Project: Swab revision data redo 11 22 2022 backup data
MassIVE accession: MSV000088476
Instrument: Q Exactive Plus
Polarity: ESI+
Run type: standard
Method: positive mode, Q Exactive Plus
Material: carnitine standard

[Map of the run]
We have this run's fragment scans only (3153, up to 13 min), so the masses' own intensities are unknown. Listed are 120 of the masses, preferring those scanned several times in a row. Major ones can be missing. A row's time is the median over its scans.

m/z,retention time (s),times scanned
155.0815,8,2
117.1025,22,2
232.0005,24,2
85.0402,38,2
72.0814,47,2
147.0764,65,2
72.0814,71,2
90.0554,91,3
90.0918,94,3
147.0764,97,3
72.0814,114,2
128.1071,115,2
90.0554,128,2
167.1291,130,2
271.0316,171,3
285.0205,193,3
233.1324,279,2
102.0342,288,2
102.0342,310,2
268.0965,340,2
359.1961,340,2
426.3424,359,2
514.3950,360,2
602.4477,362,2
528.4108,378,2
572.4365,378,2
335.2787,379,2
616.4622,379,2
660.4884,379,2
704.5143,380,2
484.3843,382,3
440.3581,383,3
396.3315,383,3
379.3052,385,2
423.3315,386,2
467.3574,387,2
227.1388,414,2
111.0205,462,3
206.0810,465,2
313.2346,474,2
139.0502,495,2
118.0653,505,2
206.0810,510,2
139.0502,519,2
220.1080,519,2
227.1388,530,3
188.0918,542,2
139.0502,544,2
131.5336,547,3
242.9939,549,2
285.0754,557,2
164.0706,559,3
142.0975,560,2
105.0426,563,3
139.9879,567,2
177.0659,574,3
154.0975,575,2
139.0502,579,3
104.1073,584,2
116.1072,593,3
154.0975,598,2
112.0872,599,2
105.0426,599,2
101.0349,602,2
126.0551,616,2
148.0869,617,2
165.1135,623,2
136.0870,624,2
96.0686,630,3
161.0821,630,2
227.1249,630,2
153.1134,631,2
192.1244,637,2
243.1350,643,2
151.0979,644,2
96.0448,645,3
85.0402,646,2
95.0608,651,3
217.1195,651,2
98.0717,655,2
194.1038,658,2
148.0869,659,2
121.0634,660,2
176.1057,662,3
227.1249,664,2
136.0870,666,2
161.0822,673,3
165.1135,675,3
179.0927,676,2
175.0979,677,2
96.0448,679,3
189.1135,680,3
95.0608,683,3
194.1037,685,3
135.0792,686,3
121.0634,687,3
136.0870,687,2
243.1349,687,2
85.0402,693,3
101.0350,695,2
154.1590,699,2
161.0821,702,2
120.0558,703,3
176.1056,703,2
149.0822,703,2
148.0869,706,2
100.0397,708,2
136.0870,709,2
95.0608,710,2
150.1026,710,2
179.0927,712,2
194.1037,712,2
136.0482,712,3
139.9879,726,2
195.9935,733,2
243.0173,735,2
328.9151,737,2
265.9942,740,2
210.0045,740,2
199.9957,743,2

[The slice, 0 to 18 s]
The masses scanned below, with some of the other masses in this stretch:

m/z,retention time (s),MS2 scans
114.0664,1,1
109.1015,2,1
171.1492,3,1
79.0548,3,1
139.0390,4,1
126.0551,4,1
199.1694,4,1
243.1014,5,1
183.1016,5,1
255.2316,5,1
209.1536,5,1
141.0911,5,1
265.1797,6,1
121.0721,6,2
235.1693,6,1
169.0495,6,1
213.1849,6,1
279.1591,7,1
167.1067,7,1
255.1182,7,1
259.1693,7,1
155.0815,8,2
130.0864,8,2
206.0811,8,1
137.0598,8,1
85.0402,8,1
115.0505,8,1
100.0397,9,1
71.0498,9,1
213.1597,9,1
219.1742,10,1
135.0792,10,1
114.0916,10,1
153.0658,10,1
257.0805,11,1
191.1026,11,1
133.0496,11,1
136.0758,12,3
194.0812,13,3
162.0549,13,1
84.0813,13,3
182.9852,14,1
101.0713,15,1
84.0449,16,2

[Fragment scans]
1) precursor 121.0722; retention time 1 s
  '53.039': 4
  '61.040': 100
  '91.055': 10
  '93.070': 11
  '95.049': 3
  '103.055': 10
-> Ion formula probably C2H9N4O2+. Estimated probability 0.64.

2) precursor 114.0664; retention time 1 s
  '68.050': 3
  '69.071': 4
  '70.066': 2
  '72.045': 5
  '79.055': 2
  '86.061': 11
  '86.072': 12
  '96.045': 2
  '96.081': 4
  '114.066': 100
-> Losses from the precursor: CO to 86.072. By mass alone: 86.061 C4H8NO+, 72.045 C3H6NO+, 70.066 C4H8N+, 69.071 C5H9+, 68.050 C4H6N+. Commonly read as 70.066 (proline immonium), though other structures fit. Formula candidates: C4H8N3O+ 0.12. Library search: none.

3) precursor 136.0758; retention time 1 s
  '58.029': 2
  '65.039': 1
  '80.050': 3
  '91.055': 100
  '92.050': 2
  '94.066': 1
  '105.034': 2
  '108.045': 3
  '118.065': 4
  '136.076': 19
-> The ion is C8H10NO+. Estimated probability 1.00. Class: Benzene and substituted derivatives.
Annotated peaks:
- 91.055 C7H7+ (CH3NO lost)
- 118.065 C8H8N+ (H2O lost)
- 136.076 C8H10NO+ precursor

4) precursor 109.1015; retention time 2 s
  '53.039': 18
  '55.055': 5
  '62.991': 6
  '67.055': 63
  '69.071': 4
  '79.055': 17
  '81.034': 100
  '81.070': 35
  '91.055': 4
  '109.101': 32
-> The ion is C8H13+. Estimated probability 1.00.
Annotated peaks:
- 53.039 C4H5+ (C4H8 lost)
- 55.055 C4H7+ (C4H6 lost)
- 67.055 C5H7+ (C3H6 lost)
- 79.055 C6H7+ (C2H6 lost)
- 81.070 C6H9+ (C2H4 lost)
- 109.101 C8H13+ precursor

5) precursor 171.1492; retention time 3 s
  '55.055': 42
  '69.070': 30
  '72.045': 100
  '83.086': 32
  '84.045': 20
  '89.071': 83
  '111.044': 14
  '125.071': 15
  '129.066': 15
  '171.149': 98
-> Likely formula C9H18N2O ([M+H]+, ion C9H19N2O+). Estimated probability 0.75.
Ranked candidates for C9H18N2O [M+H]+:
- 3-Cyclohexyl-1,1-dimethylurea, CN(C)C(=O)NC1CCCCC1: 0.15
- something else: 0.85
Annotated peaks:
- 55.055 C4H7+
- 69.070 C5H9+
- 72.045 C3H6NO+ (C6H13N lost)
- 83.086 C6H11+ (C3H8N2O lost)
- 84.045 C4H6NO+ (C5H13N lost)
- 89.071 C3H9N2O+ (C6H10 lost)
- 171.149 C9H19N2O+ precursor

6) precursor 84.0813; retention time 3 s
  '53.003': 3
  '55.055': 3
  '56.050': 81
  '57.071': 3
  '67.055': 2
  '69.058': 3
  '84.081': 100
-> The ion is C5H10N+. Estimated probability 1.00.
Ranked candidates:
- Prolinol, OCC1CCCN1 as [M+H-H2O]+: 0.14
- piperidin-3-ol, OC1CCCNC1 as [M+H-H2O]+: 0.10
- Tetrahydropyridine, C1=CNCCC1 as [M+H]+: 0.05
- something else: 0.71
Annotated peaks:
- 56.050 C3H6N+ (C2H4 lost)
- 84.081 C5H10N+ precursor

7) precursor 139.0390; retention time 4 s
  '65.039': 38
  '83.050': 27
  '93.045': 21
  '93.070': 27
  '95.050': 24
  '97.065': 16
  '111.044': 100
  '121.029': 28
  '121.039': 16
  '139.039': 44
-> Likely formula C7H6O3 ([M+H]+, ion C7H7O3+). Estimated probability 0.91.
Ranked candidates for C7H6O3 [M+H]+:
- COC1=CC(=O)C=CC1=O: 0.13
- 4-methoxycyclohexa-3,5-diene-1,2-dione, COC1=CC(=O)C(=O)C=C1: 0.09
- 3-methoxy-[1,2]benzoquinone, COC1=CC=CC(=O)C1=O: 0.07
- 2-hydroxy-5-methylcyclohexa-2,5-diene-1,4-dione, CC1=CC(=O)C(O)=CC1=O: 0.05
- 4-(hydroxymethyl)cyclohexa-3,5-diene-1,2-dione, O=C1C=CC(CO)=CC1=O: 0.04
- something else: 0.62
Annotated peaks:
- 65.039 C5H5+ (C2H2O3 lost)
- 83.050 C5H7O+ (C2O2 lost)
- 95.050 C6H7O+ (CO2 lost)
- 111.044 C6H7O2+ (CO lost)
- 121.029 C7H5O2+ (H2O lost)
- 139.039 C7H7O3+ precursor

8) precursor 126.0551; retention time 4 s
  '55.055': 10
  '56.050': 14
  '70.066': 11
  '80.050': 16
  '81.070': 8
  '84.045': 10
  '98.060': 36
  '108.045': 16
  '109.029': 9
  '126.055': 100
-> The ion is C6H8NO2+. Another ion of the same compound would help confirm this. Estimated probability 0.92.
Annotated peaks:
- 55.055 C4H7+ (C2HNO2 lost)
- 56.050 C3H6N+ (C3H2O2 lost)
- 70.066 C4H8N+ (C2O2 lost)
- 80.050 C5H6N+ (CH2O2 lost)
- 84.045 C4H6NO+ (C2H2O lost)
- 98.060 C5H8NO+ (CO lost)
- 108.045 C6H6NO+ (H2O lost)
- 109.029 C6H5O2+ (NH3 lost)
- 126.055 C6H8NO2+ precursor

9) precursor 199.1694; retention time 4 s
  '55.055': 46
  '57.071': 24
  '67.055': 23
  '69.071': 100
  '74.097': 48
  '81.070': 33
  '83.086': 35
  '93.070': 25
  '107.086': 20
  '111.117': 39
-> By mass alone: 111.117 C8H15+, 83.086 C6H11+, 81.070 C6H9+, 69.071 C5H9+, 67.055 C5H7+, 57.071 C4H9+, 55.055 C4H7+. No formula scored well. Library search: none.

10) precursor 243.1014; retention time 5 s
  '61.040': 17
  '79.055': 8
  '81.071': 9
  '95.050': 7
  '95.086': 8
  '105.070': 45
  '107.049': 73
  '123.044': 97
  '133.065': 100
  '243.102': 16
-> Equol, C15H14O3, [M+H]+, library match (level 2). SMILES c1cc(C2COc3cc(O)ccc3C2)ccc1O. Belongs to Phenylpropanoids and polyketides > Isoflavonoids.
Annotated peaks:
- 79.055 C6H7+
- 95.050 C6H7O+
- 105.070 C8H9+
- 107.049 C7H7O+ hydroxybenzyl
- 123.044 C7H7O2+
- 133.065 C9H9O+
- 243.102 C15H15O3+ precursor

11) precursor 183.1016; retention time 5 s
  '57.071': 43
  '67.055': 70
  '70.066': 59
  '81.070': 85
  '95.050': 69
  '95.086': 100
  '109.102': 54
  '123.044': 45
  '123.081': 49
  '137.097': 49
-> Losses from the precursor: CH2O2 to 137.097, C2H4O2 to 123.081, C2H2O3 to 109.102. By mass alone: 137.097 C9H13O+, 123.044 C7H7O2+, 109.102 C8H13+, 95.086 C7H11+, 95.050 C6H7O+, 81.070 C6H9+, 67.055 C5H7+, 57.071 C4H9+. No formula scored well. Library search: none.

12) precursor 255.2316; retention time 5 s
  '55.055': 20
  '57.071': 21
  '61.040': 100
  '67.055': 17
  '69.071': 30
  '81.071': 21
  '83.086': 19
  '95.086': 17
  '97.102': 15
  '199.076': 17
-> The ion is C16H31O2+. Estimated probability 1.00.
Annotated peaks:
- 55.055 C4H7+
- 57.071 C4H9+
- 67.055 C5H7+
- 69.071 C5H9+
- 81.071 C6H9+
- 83.086 C6H11+
- 95.086 C7H11+
- 97.102 C7H13+

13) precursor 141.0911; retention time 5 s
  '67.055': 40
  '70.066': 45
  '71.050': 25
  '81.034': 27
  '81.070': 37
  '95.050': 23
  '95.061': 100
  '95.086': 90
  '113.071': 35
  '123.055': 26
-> Losses from the precursor: CH2O2 to 95.086, C2H6O to 95.050, C2H4O2 to 81.070. By mass alone: 113.071 C5H9N2O+, 95.086 C7H11+, 95.061 C5H7N2+, 95.050 C6H7O+, 81.070 C6H9+, 81.034 C5H5O+, 71.050 C4H7O+, 70.066 C4H8N+, 67.055 C5H7+. Commonly read as 70.066 (proline immonium), though other structures fit. No formula scored well. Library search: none.

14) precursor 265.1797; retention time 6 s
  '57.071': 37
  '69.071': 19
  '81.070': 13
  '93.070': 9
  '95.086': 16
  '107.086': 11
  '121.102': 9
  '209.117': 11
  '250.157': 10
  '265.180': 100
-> The ion is C16H25O3+. Estimated probability 0.99.
Annotated peaks:
- 57.071 C4H9+
- 69.071 C5H9+
- 81.070 C6H9+
- 93.070 C7H9+
- 95.086 C7H11+
- 107.086 C8H11+
- 121.102 C9H13+
- 209.117 C12H17O3+ (C4H8 lost)
- 250.157 C15H22O3+•
- 265.180 C16H25O3+ precursor

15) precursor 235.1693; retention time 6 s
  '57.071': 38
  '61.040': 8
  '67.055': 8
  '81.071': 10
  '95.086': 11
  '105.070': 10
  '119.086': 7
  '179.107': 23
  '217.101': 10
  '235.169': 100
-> The ion is C15H23O2+. Estimated probability 1.00.
Annotated peaks:
- 57.071 C4H9+
- 67.055 C5H7+
- 81.071 C6H9+
- 95.086 C7H11+
- 105.070 C8H9+
- 119.086 C9H11+
- 179.107 C11H15O2+ (C4H8 lost)
- 235.169 C15H23O2+ precursor

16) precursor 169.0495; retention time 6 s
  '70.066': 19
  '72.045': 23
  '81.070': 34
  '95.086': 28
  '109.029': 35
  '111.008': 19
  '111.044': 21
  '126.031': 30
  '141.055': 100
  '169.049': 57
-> Losses from the precursor: CO to 141.055, C2H4O2 to 109.029. By mass alone: 111.044 C6H7O2+, 111.008 C5H3O3+, 109.029 C6H5O2+, 81.070 C6H9+. No formula scored well. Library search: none.

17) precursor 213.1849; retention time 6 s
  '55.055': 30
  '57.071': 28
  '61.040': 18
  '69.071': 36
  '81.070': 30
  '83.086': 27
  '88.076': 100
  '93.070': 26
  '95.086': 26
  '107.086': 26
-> By mass alone: 95.086 C7H11+, 83.086 C6H11+, 81.070 C6H9+, 69.071 C5H9+, 57.071 C4H9+, 55.055 C4H7+. No formula scored well. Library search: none.

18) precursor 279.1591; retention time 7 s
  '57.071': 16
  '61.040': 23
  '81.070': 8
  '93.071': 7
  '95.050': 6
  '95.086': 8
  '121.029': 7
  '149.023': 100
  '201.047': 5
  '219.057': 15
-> [M+H]+ of C16H22O4; probably Dibutyl phthalate, CCCCOC(=O)c1ccccc1C(=O)OCCCC or a near isomer. Estimated probability 0.77. Class: Benzene and substituted derivatives.
Annotated peaks:
- 57.071 C4H9+
- 81.070 C6H9+
- 93.071 C7H9+
- 95.050 C6H7O+
- 95.086 C7H11+
- 121.029 C7H5O2+
- 149.023 C8H5O3+

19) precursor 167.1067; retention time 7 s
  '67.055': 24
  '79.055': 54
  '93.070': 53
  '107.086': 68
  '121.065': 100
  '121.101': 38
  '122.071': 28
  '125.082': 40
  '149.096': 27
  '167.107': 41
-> The ion is C10H15O2+. Estimated probability 0.99.
Annotated peaks:
- 67.055 C5H7+
- 79.055 C6H7+ (C4H8O2 lost)
- 93.070 C7H9+ (C3H6O2 lost)
- 107.086 C8H11+ (C2H4O2 lost)
- 121.065 C8H9O+ (C2H6O lost)
- 121.101 C9H13+ (CH2O2 lost)
- 149.096 C10H13O+ (H2O lost)
- 167.107 C10H15O2+ precursor

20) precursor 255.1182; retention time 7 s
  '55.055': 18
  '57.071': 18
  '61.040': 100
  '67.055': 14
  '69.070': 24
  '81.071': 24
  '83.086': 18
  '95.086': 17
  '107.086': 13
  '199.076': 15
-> By mass alone: 107.086 C8H11+, 95.086 C7H11+, 83.086 C6H11+, 81.071 C6H9+, 69.070 C5H9+, 67.055 C5H7+, 57.071 C4H9+, 55.055 C4H7+. Formula candidates: C8H19N2O7+ 0.38. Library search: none.

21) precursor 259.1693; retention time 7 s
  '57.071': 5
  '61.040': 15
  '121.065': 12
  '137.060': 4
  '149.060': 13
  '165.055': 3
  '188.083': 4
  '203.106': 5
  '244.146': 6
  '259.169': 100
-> Ion formula probably C17H23O2+. Estimated probability 0.60.
Annotated peaks:
- 57.071 C4H9+
- 121.065 C8H9O+
- 137.060 C8H9O2+
- 149.060 C9H9O2+
- 188.083 C12H12O2+•
- 203.106 C13H15O2+ (C4H8 lost)
- 244.146 C16H20O2+•
- 259.169 C17H23O2+ precursor

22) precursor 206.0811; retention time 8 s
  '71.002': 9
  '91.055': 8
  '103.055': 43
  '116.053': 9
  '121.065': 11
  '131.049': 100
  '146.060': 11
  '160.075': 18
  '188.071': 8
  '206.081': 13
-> The ion is C11H12NO3+. Estimated probability 0.99.
Annotated peaks:
- 91.055 C7H7+
- 103.055 C8H7+
- 121.065 C8H9O+ (C3H3NO2 lost)
- 131.049 C9H7O+ (C2H5NO2 lost)
- 146.060 C9H8NO+ (C2H4O2 lost)
- 160.075 C10H10NO+ (CH2O2 lost)
- 188.071 C11H10NO2+ (H2O lost)
- 206.081 C11H12NO3+ precursor

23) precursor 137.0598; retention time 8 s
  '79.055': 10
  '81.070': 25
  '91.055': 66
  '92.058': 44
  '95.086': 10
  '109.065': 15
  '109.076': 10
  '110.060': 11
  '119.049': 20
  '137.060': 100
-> The ion is C8H9O2+. Estimated probability 0.98.
Annotated peaks:
- 79.055 C6H7+ (C2H2O2 lost)
- 81.070 C6H9+ (C2O2 lost)
- 91.055 C7H7+ (CH2O2 lost)
- 109.065 C7H9O+ (CO lost)
- 119.049 C8H7O+ (H2O lost)
- 137.060 C8H9O2+ precursor

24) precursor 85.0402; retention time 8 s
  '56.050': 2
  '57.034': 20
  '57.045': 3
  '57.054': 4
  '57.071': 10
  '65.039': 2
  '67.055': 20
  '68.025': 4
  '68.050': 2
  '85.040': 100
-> Losses from the precursor: CO to 57.045. By mass alone: 57.045 C2H5N2+, 57.034 C3H5O+. No formula scored well. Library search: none.

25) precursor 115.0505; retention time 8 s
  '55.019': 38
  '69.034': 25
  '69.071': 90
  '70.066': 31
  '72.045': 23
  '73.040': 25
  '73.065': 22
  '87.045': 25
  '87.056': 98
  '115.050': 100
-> Likely formula C4H6N2O2 ([M+H]+, ion C4H7N2O2+).

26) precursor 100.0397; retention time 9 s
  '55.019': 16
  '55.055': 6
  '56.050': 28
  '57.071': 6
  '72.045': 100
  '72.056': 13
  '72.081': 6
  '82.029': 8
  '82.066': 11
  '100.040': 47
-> Tentatively Succinimide, O=C1CCC(=O)N1 (C4H5NO2, [M+H]+). Estimated probability 0.56.
Ranked candidates for C4H5NO2 [M+H]+:
- Succinimide, O=C1CCC(=O)N1: 0.56
- 5-iminooxolan-2-one, N=C1CCC(=O)O1: 0.12
- something else: 0.32
Annotated peaks:
- 55.019 C3H3O+ (CH3NO lost)
- 56.050 C3H6N+ (CO2 lost)
- 72.045 C3H6NO+ (CO lost)
- 82.029 C4H4NO+ (H2O lost)
- 100.040 C4H6NO2+ precursor

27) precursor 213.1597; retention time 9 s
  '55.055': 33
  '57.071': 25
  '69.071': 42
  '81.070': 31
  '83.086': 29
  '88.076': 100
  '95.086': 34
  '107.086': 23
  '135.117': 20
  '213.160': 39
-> Likely formula C11H20N2O2 ([M+H]+, ion C11H21N2O2+). Estimated probability 0.72.
Annotated peaks:
- 55.055 C4H7+
- 57.071 C4H9+
- 69.071 C5H9+
- 81.070 C6H9+
- 83.086 C6H11+
- 88.076 C4H10NO+
- 95.086 C7H11+
- 107.086 C8H11+
- 135.117 C10H15+ (CH6N2O2 lost)
- 213.160 C11H21N2O2+ precursor

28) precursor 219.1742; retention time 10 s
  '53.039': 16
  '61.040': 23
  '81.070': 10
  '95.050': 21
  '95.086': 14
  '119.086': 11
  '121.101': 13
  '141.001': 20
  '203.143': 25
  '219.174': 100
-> By mass alone: 121.101 C9H13+, 119.086 C9H11+, 95.086 C7H11+, 95.050 C6H7O+, 81.070 C6H9+, 53.039 C4H5+. No formula scored well. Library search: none.

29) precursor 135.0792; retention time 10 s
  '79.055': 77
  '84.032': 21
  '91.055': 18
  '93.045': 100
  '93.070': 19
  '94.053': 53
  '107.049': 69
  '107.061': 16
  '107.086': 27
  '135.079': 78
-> By mass alone: 107.086 C8H11+, 107.061 C6H7N2+, 107.049 C7H7O+, 93.070 C7H9+, 93.045 C5H5N2+, 91.055 C7H7+, 79.055 C6H7+. Commonly read as 91.055 (benzyl or tropylium), though other structures fit. No formula scored well. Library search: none.

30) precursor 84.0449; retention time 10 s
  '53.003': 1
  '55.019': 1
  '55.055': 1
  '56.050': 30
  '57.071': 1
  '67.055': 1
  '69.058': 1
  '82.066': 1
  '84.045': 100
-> Likely formula C4H5NO ([M+H]+, ion C4H6NO+). Estimated probability 0.80.
Annotated peaks:
- 56.050 C3H6N+ (CO lost)
- 84.045 C4H6NO+ precursor

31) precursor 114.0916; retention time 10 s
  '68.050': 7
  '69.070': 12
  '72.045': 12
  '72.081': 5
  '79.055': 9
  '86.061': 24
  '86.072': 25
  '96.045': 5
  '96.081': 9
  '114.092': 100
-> The ion is C6H12NO+. Estimated probability 0.98.
Ranked candidates for C6H11NO [M+H]+:
- 2,3,4,5-tetrahydro-1H-azepin-7-ol, OC1=CCCCCN1: 0.05
- 2-iminohexanal, CCCCC(=N)C=O: 0.05
- something else: 0.90
Annotated peaks:
- 68.050 C4H6N+ (C2H6O lost)
- 69.070 C5H9+ (CH3NO lost)
- 72.045 C3H6NO+ (C3H6 lost)
- 72.081 C4H10N+ (C2H2O lost)
- 79.055 C6H7+ (H2O + NH3 lost)
- 86.061 C4H8NO+ (C2H4 lost)
- 96.081 C6H10N+ (H2O lost)
- 114.092 C6H12NO+ precursor

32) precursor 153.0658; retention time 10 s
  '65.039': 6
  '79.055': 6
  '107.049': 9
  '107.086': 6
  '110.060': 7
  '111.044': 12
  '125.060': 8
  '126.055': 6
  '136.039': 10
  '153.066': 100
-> Tentatively N1-Methyl-2-pyridone-5-carboxamide, Cn1cc(C(N)=O)ccc1=O or a related isomer (C7H8N2O2, [M+H]+). Estimated probability 0.61.
Ranked candidates for C7H8N2O2 [M+H]+:
- N1-Methyl-2-pyridone-5-carboxamide, Cn1cc(C(N)=O)ccc1=O: 0.12
- something else: 0.88
Annotated peaks:
- 65.039 C5H5+ (C2H4N2O2 lost)
- 79.055 C6H7+ (CH2N2O2 lost)
- 110.060 C6H8NO+ (HNCO lost)
- 111.044 C6H7O2+ (CH2N2 lost)
- 126.055 C6H8NO2+ (HCN lost)
- 136.039 C7H6NO2+ (NH3 lost)
- 153.066 C7H9N2O2+ precursor

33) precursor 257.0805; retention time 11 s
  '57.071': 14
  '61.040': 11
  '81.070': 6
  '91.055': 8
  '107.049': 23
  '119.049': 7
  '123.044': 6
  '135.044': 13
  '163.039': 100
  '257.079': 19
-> Likely formula C15H12O4 ([M+H]+, ion C15H13O4+). Estimated probability 0.71.
Annotated peaks:
- 91.055 C7H7+
- 107.049 C7H7O+
- 119.049 C8H7O+
- 123.044 C7H7O2+
- 135.044 C8H7O2+
- 163.039 C9H7O3+ (C6H6O lost)
- 257.079 C15H13O4+ precursor

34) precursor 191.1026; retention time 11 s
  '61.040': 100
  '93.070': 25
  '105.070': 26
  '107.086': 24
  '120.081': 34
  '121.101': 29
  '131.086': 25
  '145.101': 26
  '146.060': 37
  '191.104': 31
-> Ion formula probably C7H15N2O4+.

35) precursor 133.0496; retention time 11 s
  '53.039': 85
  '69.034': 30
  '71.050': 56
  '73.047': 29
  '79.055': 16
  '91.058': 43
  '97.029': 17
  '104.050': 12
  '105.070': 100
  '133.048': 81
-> Losses from the precursor: 2 H2O to 97.029, CH2O2 + H2O to 69.034. By mass alone: 79.055 C6H7+, 71.050 C4H7O+, 69.034 C4H5O+, 53.039 C4H5+. No formula scored well. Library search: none.

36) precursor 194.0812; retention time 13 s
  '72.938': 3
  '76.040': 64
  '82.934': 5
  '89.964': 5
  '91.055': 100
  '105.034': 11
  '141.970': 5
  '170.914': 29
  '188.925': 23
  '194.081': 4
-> Ion formula probably C10H12NO3+. This spectrum alone may not be enough to confirm it. Estimated probability 0.65.
Ranked candidates for C10H11NO3 [M+H]+:
- Phenylacetylglycine, O=C(O)CNC(=O)Cc1ccccc1: 0.45
- something else: 0.55
Annotated peaks:
- 76.040 C2H6NO2+
- 91.055 C7H7+
- 105.034 C7H5O+ (C3H7NO2 lost)
- 194.081 C10H12NO3+ precursor

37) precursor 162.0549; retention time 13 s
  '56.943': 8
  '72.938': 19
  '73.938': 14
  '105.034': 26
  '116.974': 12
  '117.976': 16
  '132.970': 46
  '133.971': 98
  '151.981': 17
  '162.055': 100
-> Ion formula probably C9H8NO2+. Much of the strong signal is not assigned to this ion.

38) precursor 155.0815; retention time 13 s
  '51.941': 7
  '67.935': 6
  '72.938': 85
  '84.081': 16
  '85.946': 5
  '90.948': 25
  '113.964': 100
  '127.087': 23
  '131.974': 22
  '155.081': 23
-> Likely formula C7H10N2O2 ([M+H]+, ion C7H11N2O2+). Much of the strong signal is not assigned to this ion.

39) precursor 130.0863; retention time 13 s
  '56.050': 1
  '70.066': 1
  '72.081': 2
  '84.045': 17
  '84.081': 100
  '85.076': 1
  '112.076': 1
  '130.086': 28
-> The ion is C6H12NO2+. Estimated probability 1.00. Class: Carboxylic acids and derivatives.
Annotated peaks:
- 84.045 C4H6NO+ (C2H6O lost)
- 84.081 C5H10N+ (CH2O2 lost)
- 130.086 C6H12NO2+ precursor

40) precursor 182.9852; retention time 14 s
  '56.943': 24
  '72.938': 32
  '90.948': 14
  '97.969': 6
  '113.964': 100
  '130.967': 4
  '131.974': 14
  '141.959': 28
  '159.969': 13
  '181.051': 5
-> Likely iron adduct ion: FeC5H7N2O2+. Estimated probability 0.91.

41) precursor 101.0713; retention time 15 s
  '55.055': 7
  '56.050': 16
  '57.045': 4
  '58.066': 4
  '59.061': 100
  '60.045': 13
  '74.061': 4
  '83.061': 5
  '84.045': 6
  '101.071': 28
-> Likely formula C4H8N2O ([M+H]+, ion C4H9N2O+). Estimated probability 0.79.
Annotated peaks:
- 56.050 C3H6N+ (CH3NO lost)
- 57.045 C2H5N2+ (C2H4O lost)
- 58.066 C3H8N+ (HNCO lost)
- 59.061 C2H7N2+ (C2H2O lost)
- 60.045 C2H6NO+ (C2H3N lost)
- 83.061 C4H7N2+ (H2O lost)
- 84.045 C4H6NO+ (NH3 lost)
- 101.071 C4H9N2O+ precursor

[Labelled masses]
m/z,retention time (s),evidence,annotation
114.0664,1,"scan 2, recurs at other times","no label (perhaps background, or a peak's tail)"
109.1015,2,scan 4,C8H13+
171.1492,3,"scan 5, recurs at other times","probably C9H18N2O [M+H]+ (perhaps background, or a peak's tail)"
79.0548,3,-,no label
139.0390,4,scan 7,probably C7H6O3 [M+H]+
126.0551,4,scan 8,probably C6H8NO2+
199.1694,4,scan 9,no label
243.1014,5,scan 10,"putatively Equol, C15H14O3 [M+H]+"
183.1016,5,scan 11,no label
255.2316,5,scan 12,C16H31O2+
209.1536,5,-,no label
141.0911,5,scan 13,no label
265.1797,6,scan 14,C16H25O3+
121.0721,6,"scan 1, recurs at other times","tentatively C2H9N4O2+ (perhaps background, or a peak's tail)"
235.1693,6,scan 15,C15H23O2+
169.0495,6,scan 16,no label
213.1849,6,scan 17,no label
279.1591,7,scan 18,"likely Dibutyl phthalate or an isomer, C16H22O4 [M+H]+, usually a lab contaminant"
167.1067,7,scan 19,C10H15O2+
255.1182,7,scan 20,no label
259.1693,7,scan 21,tentatively C17H23O2+
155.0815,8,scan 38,probably C7H10N2O2 [M+H]+ (the spectrum may be mixed)
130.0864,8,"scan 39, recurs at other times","C6H12NO2+ (perhaps background, or a peak's tail)"
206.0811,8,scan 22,C11H12NO3+
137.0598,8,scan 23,C8H9O2+
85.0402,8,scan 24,no label
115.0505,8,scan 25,probably C4H6N2O2 [M+H]+
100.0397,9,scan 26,"tentatively Succinimide, C4H5NO2 [M+H]+"
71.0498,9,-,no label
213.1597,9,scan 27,probably C11H20N2O2 [M+H]+
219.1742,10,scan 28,no label
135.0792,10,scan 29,no label
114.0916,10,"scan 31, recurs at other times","C6H12NO+ (perhaps background, or a peak's tail)"
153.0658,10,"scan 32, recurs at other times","tentatively N1-Methyl-2-pyridone-5-carboxamide or an isomer, C7H8N2O2 [M+H]+ (perhaps background, or a peak's tail)"
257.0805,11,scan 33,probably C15H12O4 [M+H]+
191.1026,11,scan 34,tentatively C7H15N2O4+
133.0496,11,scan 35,no label
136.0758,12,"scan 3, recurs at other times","C8H10NO+ (perhaps background, or a peak's tail)"
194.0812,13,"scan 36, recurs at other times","tentatively C10H12NO3+ (perhaps background, or a peak's tail)"
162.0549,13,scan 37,tentatively C9H8NO2+ (the spectrum may be mixed)
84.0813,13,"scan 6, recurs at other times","C5H10N+ (perhaps background, or a peak's tail)"
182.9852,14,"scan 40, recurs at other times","probably an iron adduct ion (perhaps background, or a peak's tail)"
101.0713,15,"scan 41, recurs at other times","probably C4H8N2O [M+H]+ (perhaps background, or a peak's tail)"
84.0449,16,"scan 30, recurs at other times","probably C4H5NO [M+H]+ (perhaps background, or a peak's tail)"